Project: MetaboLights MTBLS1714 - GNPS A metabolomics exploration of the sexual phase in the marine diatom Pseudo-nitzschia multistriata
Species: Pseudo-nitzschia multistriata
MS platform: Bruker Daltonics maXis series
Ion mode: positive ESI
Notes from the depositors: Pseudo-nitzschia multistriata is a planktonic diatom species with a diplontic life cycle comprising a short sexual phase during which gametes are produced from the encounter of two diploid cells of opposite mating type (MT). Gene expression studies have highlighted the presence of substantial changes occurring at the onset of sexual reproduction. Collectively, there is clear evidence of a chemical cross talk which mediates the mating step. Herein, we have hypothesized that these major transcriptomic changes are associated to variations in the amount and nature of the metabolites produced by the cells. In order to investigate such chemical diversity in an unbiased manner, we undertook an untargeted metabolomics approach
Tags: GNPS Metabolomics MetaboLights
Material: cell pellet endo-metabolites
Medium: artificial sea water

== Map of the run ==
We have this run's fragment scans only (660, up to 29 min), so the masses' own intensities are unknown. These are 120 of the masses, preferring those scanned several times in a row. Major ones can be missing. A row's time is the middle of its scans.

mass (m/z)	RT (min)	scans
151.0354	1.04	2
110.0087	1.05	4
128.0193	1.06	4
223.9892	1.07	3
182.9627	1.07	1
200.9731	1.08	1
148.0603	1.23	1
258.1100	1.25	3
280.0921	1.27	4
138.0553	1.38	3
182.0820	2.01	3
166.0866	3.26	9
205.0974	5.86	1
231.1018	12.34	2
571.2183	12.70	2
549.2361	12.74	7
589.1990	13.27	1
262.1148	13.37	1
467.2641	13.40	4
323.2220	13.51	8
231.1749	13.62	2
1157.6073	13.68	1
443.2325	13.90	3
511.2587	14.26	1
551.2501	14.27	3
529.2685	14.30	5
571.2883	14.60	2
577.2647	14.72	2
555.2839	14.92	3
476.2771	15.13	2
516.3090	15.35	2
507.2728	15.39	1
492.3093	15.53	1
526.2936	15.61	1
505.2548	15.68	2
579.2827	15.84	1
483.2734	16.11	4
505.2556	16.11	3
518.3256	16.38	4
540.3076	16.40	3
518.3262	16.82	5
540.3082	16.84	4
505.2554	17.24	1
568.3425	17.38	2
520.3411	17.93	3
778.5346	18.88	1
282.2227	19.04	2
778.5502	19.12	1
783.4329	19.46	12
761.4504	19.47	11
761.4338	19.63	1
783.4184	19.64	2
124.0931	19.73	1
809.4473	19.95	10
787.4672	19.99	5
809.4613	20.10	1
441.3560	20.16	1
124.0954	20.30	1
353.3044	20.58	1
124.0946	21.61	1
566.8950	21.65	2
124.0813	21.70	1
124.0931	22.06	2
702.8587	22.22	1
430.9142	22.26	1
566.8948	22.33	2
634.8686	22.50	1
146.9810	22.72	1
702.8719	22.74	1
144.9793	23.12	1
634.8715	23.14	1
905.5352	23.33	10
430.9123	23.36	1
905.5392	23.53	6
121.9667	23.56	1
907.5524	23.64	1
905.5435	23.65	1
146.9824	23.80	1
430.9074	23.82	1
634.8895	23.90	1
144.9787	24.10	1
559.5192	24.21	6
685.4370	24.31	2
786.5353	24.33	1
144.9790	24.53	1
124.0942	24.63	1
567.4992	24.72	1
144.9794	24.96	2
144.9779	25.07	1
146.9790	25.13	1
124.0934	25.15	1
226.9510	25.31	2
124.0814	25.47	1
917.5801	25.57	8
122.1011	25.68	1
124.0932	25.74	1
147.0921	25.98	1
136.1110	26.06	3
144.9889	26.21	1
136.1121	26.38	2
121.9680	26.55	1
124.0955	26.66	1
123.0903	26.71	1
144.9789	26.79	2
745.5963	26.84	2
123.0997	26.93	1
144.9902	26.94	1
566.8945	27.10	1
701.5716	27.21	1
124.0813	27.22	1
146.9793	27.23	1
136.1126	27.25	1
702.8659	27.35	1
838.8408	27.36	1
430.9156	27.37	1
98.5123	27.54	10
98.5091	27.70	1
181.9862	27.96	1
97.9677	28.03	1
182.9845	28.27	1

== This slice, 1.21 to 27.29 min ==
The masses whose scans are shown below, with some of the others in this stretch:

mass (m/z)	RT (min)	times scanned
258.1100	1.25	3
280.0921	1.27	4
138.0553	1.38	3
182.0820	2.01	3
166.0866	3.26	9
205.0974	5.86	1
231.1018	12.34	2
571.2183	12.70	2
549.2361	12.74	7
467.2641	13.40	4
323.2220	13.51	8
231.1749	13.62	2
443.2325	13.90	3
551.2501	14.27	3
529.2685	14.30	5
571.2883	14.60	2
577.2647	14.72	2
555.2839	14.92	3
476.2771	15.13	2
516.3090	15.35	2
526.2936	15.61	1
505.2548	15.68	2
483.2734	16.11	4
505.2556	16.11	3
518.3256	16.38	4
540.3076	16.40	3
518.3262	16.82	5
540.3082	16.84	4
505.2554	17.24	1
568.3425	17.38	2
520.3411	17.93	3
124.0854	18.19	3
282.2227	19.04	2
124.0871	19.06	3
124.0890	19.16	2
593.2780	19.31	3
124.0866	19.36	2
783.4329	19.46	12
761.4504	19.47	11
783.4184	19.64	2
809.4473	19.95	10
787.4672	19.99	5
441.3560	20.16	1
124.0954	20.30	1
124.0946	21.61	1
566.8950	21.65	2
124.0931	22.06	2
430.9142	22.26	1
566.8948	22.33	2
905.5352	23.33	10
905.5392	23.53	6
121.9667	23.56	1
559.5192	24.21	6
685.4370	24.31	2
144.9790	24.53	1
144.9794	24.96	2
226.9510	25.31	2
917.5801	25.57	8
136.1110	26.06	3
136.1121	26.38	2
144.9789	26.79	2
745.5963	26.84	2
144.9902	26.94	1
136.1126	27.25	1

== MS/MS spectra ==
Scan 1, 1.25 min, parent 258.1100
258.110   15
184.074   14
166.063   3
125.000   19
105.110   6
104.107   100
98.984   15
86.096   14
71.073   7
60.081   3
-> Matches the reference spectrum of Glycero-3-phosphocholine. Formula C8H20NO6P, ion [M+H]+, structure [N+](C)(C)(C)CCOP(=O)([O-])OCC(O)CO. No standard was run, so an isomer is possible. Class: Lipids and lipid-like molecules > Glycerophospholipids.
Peaks: 258.110 = precursor; 184.074 = C5H15NO4P+ (C3H6O2 lost); 125.000 = C2H6O4P+; 104.107 = C5H14NO+; 98.984 = H4O4P+; 86.096 = C5H12N+; 60.081 = C3H10N+

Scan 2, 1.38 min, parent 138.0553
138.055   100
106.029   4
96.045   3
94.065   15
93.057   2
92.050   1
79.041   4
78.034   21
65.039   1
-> Neutral formula C7H7NO2 ([M+H]+); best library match Homarine, SMILES C[n+]1ccccc1C(=O)[O-].
Peaks: 138.055 = precursor; 106.029 = C6H4NO+ (CH4O lost); 94.065 = C6H8N+ (CO2 lost); 93.057 = C6H7N+•; 92.050 = C6H6N+ (CH2O2 lost); 79.041 = C5H5N+•; 78.034 = C5H4N+ (C2H4O2 lost); 65.039 = C5H5+ (C2H3NO2 lost)

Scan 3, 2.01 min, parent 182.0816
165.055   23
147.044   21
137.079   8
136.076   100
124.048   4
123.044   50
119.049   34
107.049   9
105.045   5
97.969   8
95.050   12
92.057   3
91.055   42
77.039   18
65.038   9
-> Tyrosine, C9H11NO3, [M+H]+, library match (level 2). SMILES NC(Cc1ccc(O)cc1)C(=O)O A positional isomer or stereoisomer could give the same spectrum. Class: Organic acids and derivatives > Carboxylic acids and derivatives.
Peaks: 165.055 = C9H9O3+ (NH3 lost); 147.044 = C9H7O2+ (H2O + NH3 lost); 136.076 = C8H10NO+ (CH2O2 lost); 123.044 = C7H7O2+ (C2H5NO lost); 119.049 = C8H7O+ (CH5NO2 lost); 107.049 = C7H7O+ (C2H5NO2 lost); 95.050 = C6H7O+ (C3H5NO2 lost); 91.055 = C7H7+ (C2H5NO3 lost); 77.039 = C6H5+; 65.038 = C5H5+

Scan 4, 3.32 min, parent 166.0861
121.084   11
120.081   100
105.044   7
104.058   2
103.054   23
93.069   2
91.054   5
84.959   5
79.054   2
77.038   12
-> Best structure, with high confidence: Phenylalanine, NC(Cc1ccccc1)C(=O)O (C9H11NO2, [M+H]+). Class: Carboxylic acids and derivatives.
Ranked candidates for C9H11NO2 [M+H]+: Phenylalanine, NC(Cc1ccccc1)C(=O)O, p=0.93; none of these, p=0.07
Peaks: 120.081 = C8H10N+ phenylalanine immonium; 103.054 = C8H7+ (CH5NO2 lost); 91.054 = C7H7+ benzyl/tropylium; 77.038 = C6H5+ phenyl

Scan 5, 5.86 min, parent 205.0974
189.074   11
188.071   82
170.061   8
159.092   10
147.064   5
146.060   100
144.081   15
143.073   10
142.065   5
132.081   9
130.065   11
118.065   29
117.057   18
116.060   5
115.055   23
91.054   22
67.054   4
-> Level 2: Tryptophan | C11H12N2O2 | [M+H]+ | NC(Cc1c[nH]c2ccccc12)C(=O)O Regioisomers cannot be ruled out by MS2. Belongs to Organoheterocyclic compounds / Indoles and derivatives.
Peaks: 188.071 = C11H10NO2+ (NH3 lost); 170.061 = C11H8NO+ (H2O + NH3 lost); 159.092 = C10H11N2+ tryptophan immonium; 146.060 = C9H8NO+ (C2H5NO lost); 144.081 = C10H10N+ (CH3NO2 lost); 143.073 = C10H9N+•; 142.065 = C10H8N+ (CH5NO2 lost); 132.081 = C9H10N+ from *Cc1c[nH]c2ccccc12; 130.065 = C9H8N+ indolylmethyl (quinolinium); 118.065 = C8H8N+ from *c1c[nH]c2ccccc12; 117.057 = C8H7N+•; 115.055 = C9H7+ (C2H6N2O2 lost); 91.054 = C7H7+

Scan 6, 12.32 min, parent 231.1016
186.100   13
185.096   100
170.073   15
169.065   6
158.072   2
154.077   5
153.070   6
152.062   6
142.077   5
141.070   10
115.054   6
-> C14H15O3+; most likely C14H14O3 as [M+H]+. No structure assigned. Class: Naphthalenes.
Peaks: 185.096 = C13H13O+ (CH2O2 lost); 170.073 = C12H10O+•; 169.065 = C12H9O+ (C2H6O2 lost); 153.070 = C12H9+ (C2H6O3 lost); 141.070 = C11H9+ (C3H6O3 lost); 115.054 = C9H7+

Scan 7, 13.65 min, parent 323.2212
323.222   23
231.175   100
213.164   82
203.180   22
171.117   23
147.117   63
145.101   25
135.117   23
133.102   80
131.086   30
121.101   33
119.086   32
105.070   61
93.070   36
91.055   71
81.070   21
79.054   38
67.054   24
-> Composition C19H31O4+; not identified further.
Peaks: 323.222 = precursor; 231.175 = C16H23O+ (C3H8O3 lost); 213.164 = C16H21+; 203.180 = C15H23+; 171.117 = C13H15+; 147.117 = C11H15+; 145.101 = C11H13+; 135.117 = C10H15+; 133.102 = C10H13+; 131.086 = C10H11+; 121.101 = C9H13+; 119.086 = C9H11+; 105.070 = C8H9+; 93.070 = C7H9+; 91.055 = C7H7+; 81.070 = C6H9+; 79.054 = C6H7+; 67.054 = C5H7+

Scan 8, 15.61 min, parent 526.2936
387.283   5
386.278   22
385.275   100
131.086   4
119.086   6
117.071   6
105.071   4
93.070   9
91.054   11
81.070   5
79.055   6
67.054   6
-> Lipid: LPE 22:6 (C27H44NO7P, [M+H]+). The chain is known only by its carbons and double bonds.
Peaks: 385.275 = C25H37O3+; 131.086 = C10H11+; 119.086 = C9H11+; 117.071 = C9H9+; 93.070 = C7H9+; 91.054 = C7H7+; 81.070 = C6H9+; 79.055 = C6H7+; 67.054 = C5H7+

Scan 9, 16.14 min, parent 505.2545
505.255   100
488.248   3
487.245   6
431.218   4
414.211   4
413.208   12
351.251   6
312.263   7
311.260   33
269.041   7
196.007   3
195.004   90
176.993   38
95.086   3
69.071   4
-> [M+Na]+ of LPG 16:1, C22H43O9P.
Peaks: 505.255 = precursor; 487.245 = C22H41NaO8P+ (H2O lost); 351.251 = C19H36NaO4+; 311.260 = C19H35O3+; 195.004 = C3H9NaO6P+; 176.993 = C3H7NaO5P+; 69.071 = C5H9+

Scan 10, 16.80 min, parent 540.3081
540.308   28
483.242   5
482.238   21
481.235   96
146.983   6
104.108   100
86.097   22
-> C26H48NNaO7P+; most likely C26H48NO7P as [M+Na]+. No structure assigned.
Peaks: 540.308 = precursor; 481.235 = C23H39NaO7P+ (C3H9N lost); 146.983 = C2H5NaO4P+; 104.108 = C5H14NO+; 86.097 = C5H12N+

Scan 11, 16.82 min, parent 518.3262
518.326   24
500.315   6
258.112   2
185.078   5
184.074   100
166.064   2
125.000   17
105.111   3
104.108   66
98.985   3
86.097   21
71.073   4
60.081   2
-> Elutes with scan 10, and the two masses fit one molecule, C26H48NO7P, as [M+Na]+ there and [M+H]+ here. Fragments are those of a lysophosphatidylcholine. Mass fits LPC 18:3, C26H48NO7P, as [M+H]+. The chain is known only by its carbons and double bonds.
Peaks: 518.326 = precursor; 500.315 = C26H47NO6P+ (H2O lost); 184.074 = C5H15NO4P+; 125.000 = C2H6O4P+; 104.108 = C5H14NO+; 86.097 = C5H12N+

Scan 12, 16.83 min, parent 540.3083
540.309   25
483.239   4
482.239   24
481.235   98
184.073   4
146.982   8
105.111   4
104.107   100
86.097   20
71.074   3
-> Comes out with scan 11, and together they fit one molecule, C26H48NO7P, as [M+H]+ there and [M+Na]+ here. That would make the ion C26H48NNaO7P+.
Peaks: 540.309 = precursor; 481.235 = C23H39NaO7P+ (C3H9N lost); 146.982 = C2H5NaO4P+; 104.107 = C5H14NO+; 86.097 = C5H12N+

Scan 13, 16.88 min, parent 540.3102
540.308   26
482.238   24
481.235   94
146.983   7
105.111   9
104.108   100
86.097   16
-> Elutes with scan 11, and together they fit one molecule, C26H48NO7P, as [M+H]+ there and [M+Na]+ here. From this scan alone: Fragments with one fitting formula: 104.108 C5H14NO+, 86.097 C5H12N+. Possible markers: 104.108 (choline), 86.097 (leucine or isoleucine immonium).

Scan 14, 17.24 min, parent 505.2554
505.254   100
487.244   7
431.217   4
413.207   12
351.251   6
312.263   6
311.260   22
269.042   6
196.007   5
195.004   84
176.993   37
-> [M+Na]+ of LPG 16:1, C22H43O9P.
Peaks: 505.254 = precursor; 487.244 = C22H41NaO8P+ (H2O lost); 431.217 = C19H37NaO7P+ (C3H6O2 lost); 413.207 = C19H35NaO6P+ (C3H8O3 lost); 351.251 = C19H36NaO4+; 311.260 = C19H35O3+; 195.004 = C3H9NaO6P+; 176.993 = C3H7NaO5P+

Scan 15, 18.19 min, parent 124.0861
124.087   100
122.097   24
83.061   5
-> C6H10N3+; most likely C6H9N3 as [M+H]+. No structure assigned.

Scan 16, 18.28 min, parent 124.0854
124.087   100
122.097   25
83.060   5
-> C6H10N3+; most likely C6H9N3 as [M+H]+. No structure assigned.

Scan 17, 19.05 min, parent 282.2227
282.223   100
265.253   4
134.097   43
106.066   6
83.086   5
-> [M+H]+ of C20H27N, probably DBDPA, CC(C)(C)c1ccc(Nc2ccc(C(C)(C)C)cc2)cc1.
Ranked candidates for C20H27N [M+H]+: DBDPA, CC(C)(C)c1ccc(Nc2ccc(C(C)(C)C)cc2)cc1, p=0.77; none of these, p=0.23
Peaks: 282.223 = precursor; 134.097 = C9H12N+; 106.066 = C7H8N+; 83.086 = C6H11+

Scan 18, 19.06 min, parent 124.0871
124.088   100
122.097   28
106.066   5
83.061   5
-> Composition C6H10N3+; not identified further. A better scan would help confirm this.

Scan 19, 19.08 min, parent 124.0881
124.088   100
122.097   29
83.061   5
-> Ion formula probably C6H10N3+.

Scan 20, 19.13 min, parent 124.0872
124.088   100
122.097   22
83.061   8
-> Composition C6H10N3+; not identified further. A better scan would help confirm this.

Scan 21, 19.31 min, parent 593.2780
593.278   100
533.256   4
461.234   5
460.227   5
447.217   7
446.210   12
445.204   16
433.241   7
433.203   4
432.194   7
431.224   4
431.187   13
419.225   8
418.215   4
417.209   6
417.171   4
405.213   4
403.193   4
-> C35H37N4O5+; most likely C35H36N4O5 as [M+H]+. No structure assigned. Class: Tetrapyrroles and derivatives.
Peaks: 593.278 = precursor; 533.256 = C33H33N4O3+ (C2H4O2 lost); 461.234 = C30H29N4O+; 460.227 = C32H30NO2+; 431.224 = C29H27N4+; 419.225 = C28H27N4+; 405.213 = C20H29N4O5+; 403.193 = C27H23N4+

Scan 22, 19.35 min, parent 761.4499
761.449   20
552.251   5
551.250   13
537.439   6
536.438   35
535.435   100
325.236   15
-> Tentatively the lipid SQDG 28:0 (C37H70O12S, [M+Na]+).

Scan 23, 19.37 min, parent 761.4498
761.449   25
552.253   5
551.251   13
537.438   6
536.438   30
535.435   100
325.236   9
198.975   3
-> Tentatively the lipid SQDG 28:0 (C37H70O12S, [M+Na]+). A better scan would help confirm this.
Peaks: 761.449 = precursor; 325.236 = C17H34NaO4+

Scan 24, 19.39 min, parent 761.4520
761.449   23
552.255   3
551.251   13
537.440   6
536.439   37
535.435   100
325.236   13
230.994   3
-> Tentatively the lipid SQDG 28:0 (C37H70O12S, [M+Na]+).

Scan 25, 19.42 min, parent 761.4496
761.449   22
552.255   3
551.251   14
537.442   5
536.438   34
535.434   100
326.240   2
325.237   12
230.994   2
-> Tentatively the lipid SQDG 28:0 (C37H70O12S, [M+Na]+).

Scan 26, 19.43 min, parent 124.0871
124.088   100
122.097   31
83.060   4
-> Ion formula probably C6H10N3+.

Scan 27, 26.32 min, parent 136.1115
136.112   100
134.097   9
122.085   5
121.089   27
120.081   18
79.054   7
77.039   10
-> Composition C9H14N+; not identified further.
Peaks: 136.112 = precursor; 121.089 = C8H11N+•; 120.081 = C8H10N+ (CH4 lost); 79.054 = C6H7+ (C3H7N lost); 77.039 = C6H5+ (C3H9N lost)

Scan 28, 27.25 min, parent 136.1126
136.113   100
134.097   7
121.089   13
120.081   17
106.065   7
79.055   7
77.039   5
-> Composition C9H14N+; not identified further.
Peaks: 136.113 = precursor; 121.089 = C8H11N+•; 120.081 = C8H10N+ (CH4 lost); 106.065 = C7H8N+ (C2H6 lost); 79.055 = C6H7+ (C3H7N lost); 77.039 = C6H5+ (C3H9N lost)

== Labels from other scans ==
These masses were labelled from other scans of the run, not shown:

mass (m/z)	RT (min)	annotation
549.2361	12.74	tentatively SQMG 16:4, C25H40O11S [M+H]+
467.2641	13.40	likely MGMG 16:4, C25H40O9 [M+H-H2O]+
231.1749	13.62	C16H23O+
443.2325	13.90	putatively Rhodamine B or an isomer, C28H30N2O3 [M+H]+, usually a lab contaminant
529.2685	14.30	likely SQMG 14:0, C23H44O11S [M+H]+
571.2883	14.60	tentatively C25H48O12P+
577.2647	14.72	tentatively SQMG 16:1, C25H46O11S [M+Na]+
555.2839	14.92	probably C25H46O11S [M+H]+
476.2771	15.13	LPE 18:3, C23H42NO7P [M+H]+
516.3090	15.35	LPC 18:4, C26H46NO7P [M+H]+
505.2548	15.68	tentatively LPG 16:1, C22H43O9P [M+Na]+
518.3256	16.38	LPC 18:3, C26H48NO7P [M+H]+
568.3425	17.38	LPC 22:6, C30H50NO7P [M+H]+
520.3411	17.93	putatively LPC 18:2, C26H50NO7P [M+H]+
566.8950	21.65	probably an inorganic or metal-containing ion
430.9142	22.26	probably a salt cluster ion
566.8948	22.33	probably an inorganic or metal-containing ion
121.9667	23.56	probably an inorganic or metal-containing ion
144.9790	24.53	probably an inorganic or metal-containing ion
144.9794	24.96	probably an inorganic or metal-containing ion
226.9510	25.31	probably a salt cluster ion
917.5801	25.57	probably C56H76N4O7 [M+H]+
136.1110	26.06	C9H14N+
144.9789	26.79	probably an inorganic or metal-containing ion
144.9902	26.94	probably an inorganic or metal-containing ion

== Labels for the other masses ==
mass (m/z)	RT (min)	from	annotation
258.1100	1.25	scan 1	putatively Glycero-3-phosphocholine, C8H20NO6P [M+H]+
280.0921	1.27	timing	probably [M+Na]+ of the molecule that gives 258.1100 (putatively Glycero-3-phosphocholine)
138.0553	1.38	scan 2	putatively Homarine, C7H7NO2 [M+H]+
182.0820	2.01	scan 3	putatively Tyrosine, C9H11NO3 [M+H]+
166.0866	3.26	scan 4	Phenylalanine, C9H11NO2 [M+H]+
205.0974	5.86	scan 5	putatively Tryptophan, C11H12N2O2 [M+H]+
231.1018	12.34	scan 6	probably C14H14O3 [M+H]+
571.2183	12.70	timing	probably [M+Na]+ of the molecule that gives 549.2361 (tentatively SQMG 16:4)
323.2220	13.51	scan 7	C19H31O4+
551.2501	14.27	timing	probably [M+Na]+ of the molecule that gives 529.2685 (likely SQMG 14:0)
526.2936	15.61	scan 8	LPE 22:6, C27H44NO7P [M+H]+
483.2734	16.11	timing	probably [M+H]+ of the molecule that gives 505.2556 (LPG 16:1)
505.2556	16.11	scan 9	LPG 16:1, C22H43O9P [M+Na]+
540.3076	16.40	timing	probably [M+Na]+ of the molecule that gives 518.3256 (LPC 18:3)
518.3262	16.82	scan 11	LPC 18:3, C26H48NO7P [M+H]+
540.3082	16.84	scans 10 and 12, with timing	probably [M+Na]+ of the molecule that gives 518.3262 (LPC 18:3)
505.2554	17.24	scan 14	LPG 16:1, C22H43O9P [M+Na]+
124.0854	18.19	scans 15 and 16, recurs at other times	probably C6H9N3 [M+H]+ (perhaps background, or a peak's tail)
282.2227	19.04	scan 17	likely DBDPA, C20H27N [M+H]+, usually a lab contaminant
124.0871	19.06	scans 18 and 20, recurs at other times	probably C6H10N3+ (perhaps background, or a peak's tail)
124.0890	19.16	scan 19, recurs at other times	tentatively C6H10N3+ (perhaps background, or a peak's tail)
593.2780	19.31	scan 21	probably C35H36N4O5 [M+H]+
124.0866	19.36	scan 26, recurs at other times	tentatively C6H10N3+ (perhaps background, or a peak's tail)
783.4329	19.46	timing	probably [M+2Na-H]+ of the molecule that gives 761.4504 (tentatively SQDG 28:0)
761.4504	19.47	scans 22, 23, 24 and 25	tentatively SQDG 28:0, C37H70O12S [M+Na]+
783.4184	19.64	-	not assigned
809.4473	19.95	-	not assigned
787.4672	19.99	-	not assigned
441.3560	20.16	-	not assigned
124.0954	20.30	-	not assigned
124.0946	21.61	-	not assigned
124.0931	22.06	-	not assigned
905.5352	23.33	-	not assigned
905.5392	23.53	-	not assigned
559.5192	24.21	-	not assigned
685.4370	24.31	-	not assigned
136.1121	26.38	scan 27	C9H14N+
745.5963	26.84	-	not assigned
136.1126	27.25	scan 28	C9H14N+

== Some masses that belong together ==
- At 1.25 min, 2 masses probably come from one molecule, putatively Glycero-3-phosphocholine (C8H20NO6P): 258.1100 [M+H]+ and 280.0921 [M+Na]+.
- At 12.74 min, 2 masses probably come from one molecule, tentatively SQMG 16:4 (C25H40O11S): 549.2361 [M+H]+ and 571.2183 [M+Na]+.
- At 14.30 min, 2 masses probably come from one molecule, likely SQMG 14:0 (C23H44O11S): 529.2685 [M+H]+ and 551.2501 [M+Na]+.
- At 16.11 min, 2 masses probably come from one molecule, LPG 16:1 (C22H43O9P): 505.2556 [M+Na]+ and 483.2734 [M+H]+.
- At 16.38 min, 2 masses probably come from one molecule, LPC 18:3 (C26H48NO7P): 518.3256 [M+H]+ and 540.3076 [M+Na]+.
- At 16.82 min, 2 masses probably come from one molecule, LPC 18:3 (C26H48NO7P): 518.3262 [M+H]+ and 540.3082 [M+Na]+.
- At 19.47 min, 2 masses probably come from one molecule, tentatively SQDG 28:0 (C37H70O12S): 761.4504 [M+Na]+ and 783.4329 [M+2Na-H]+.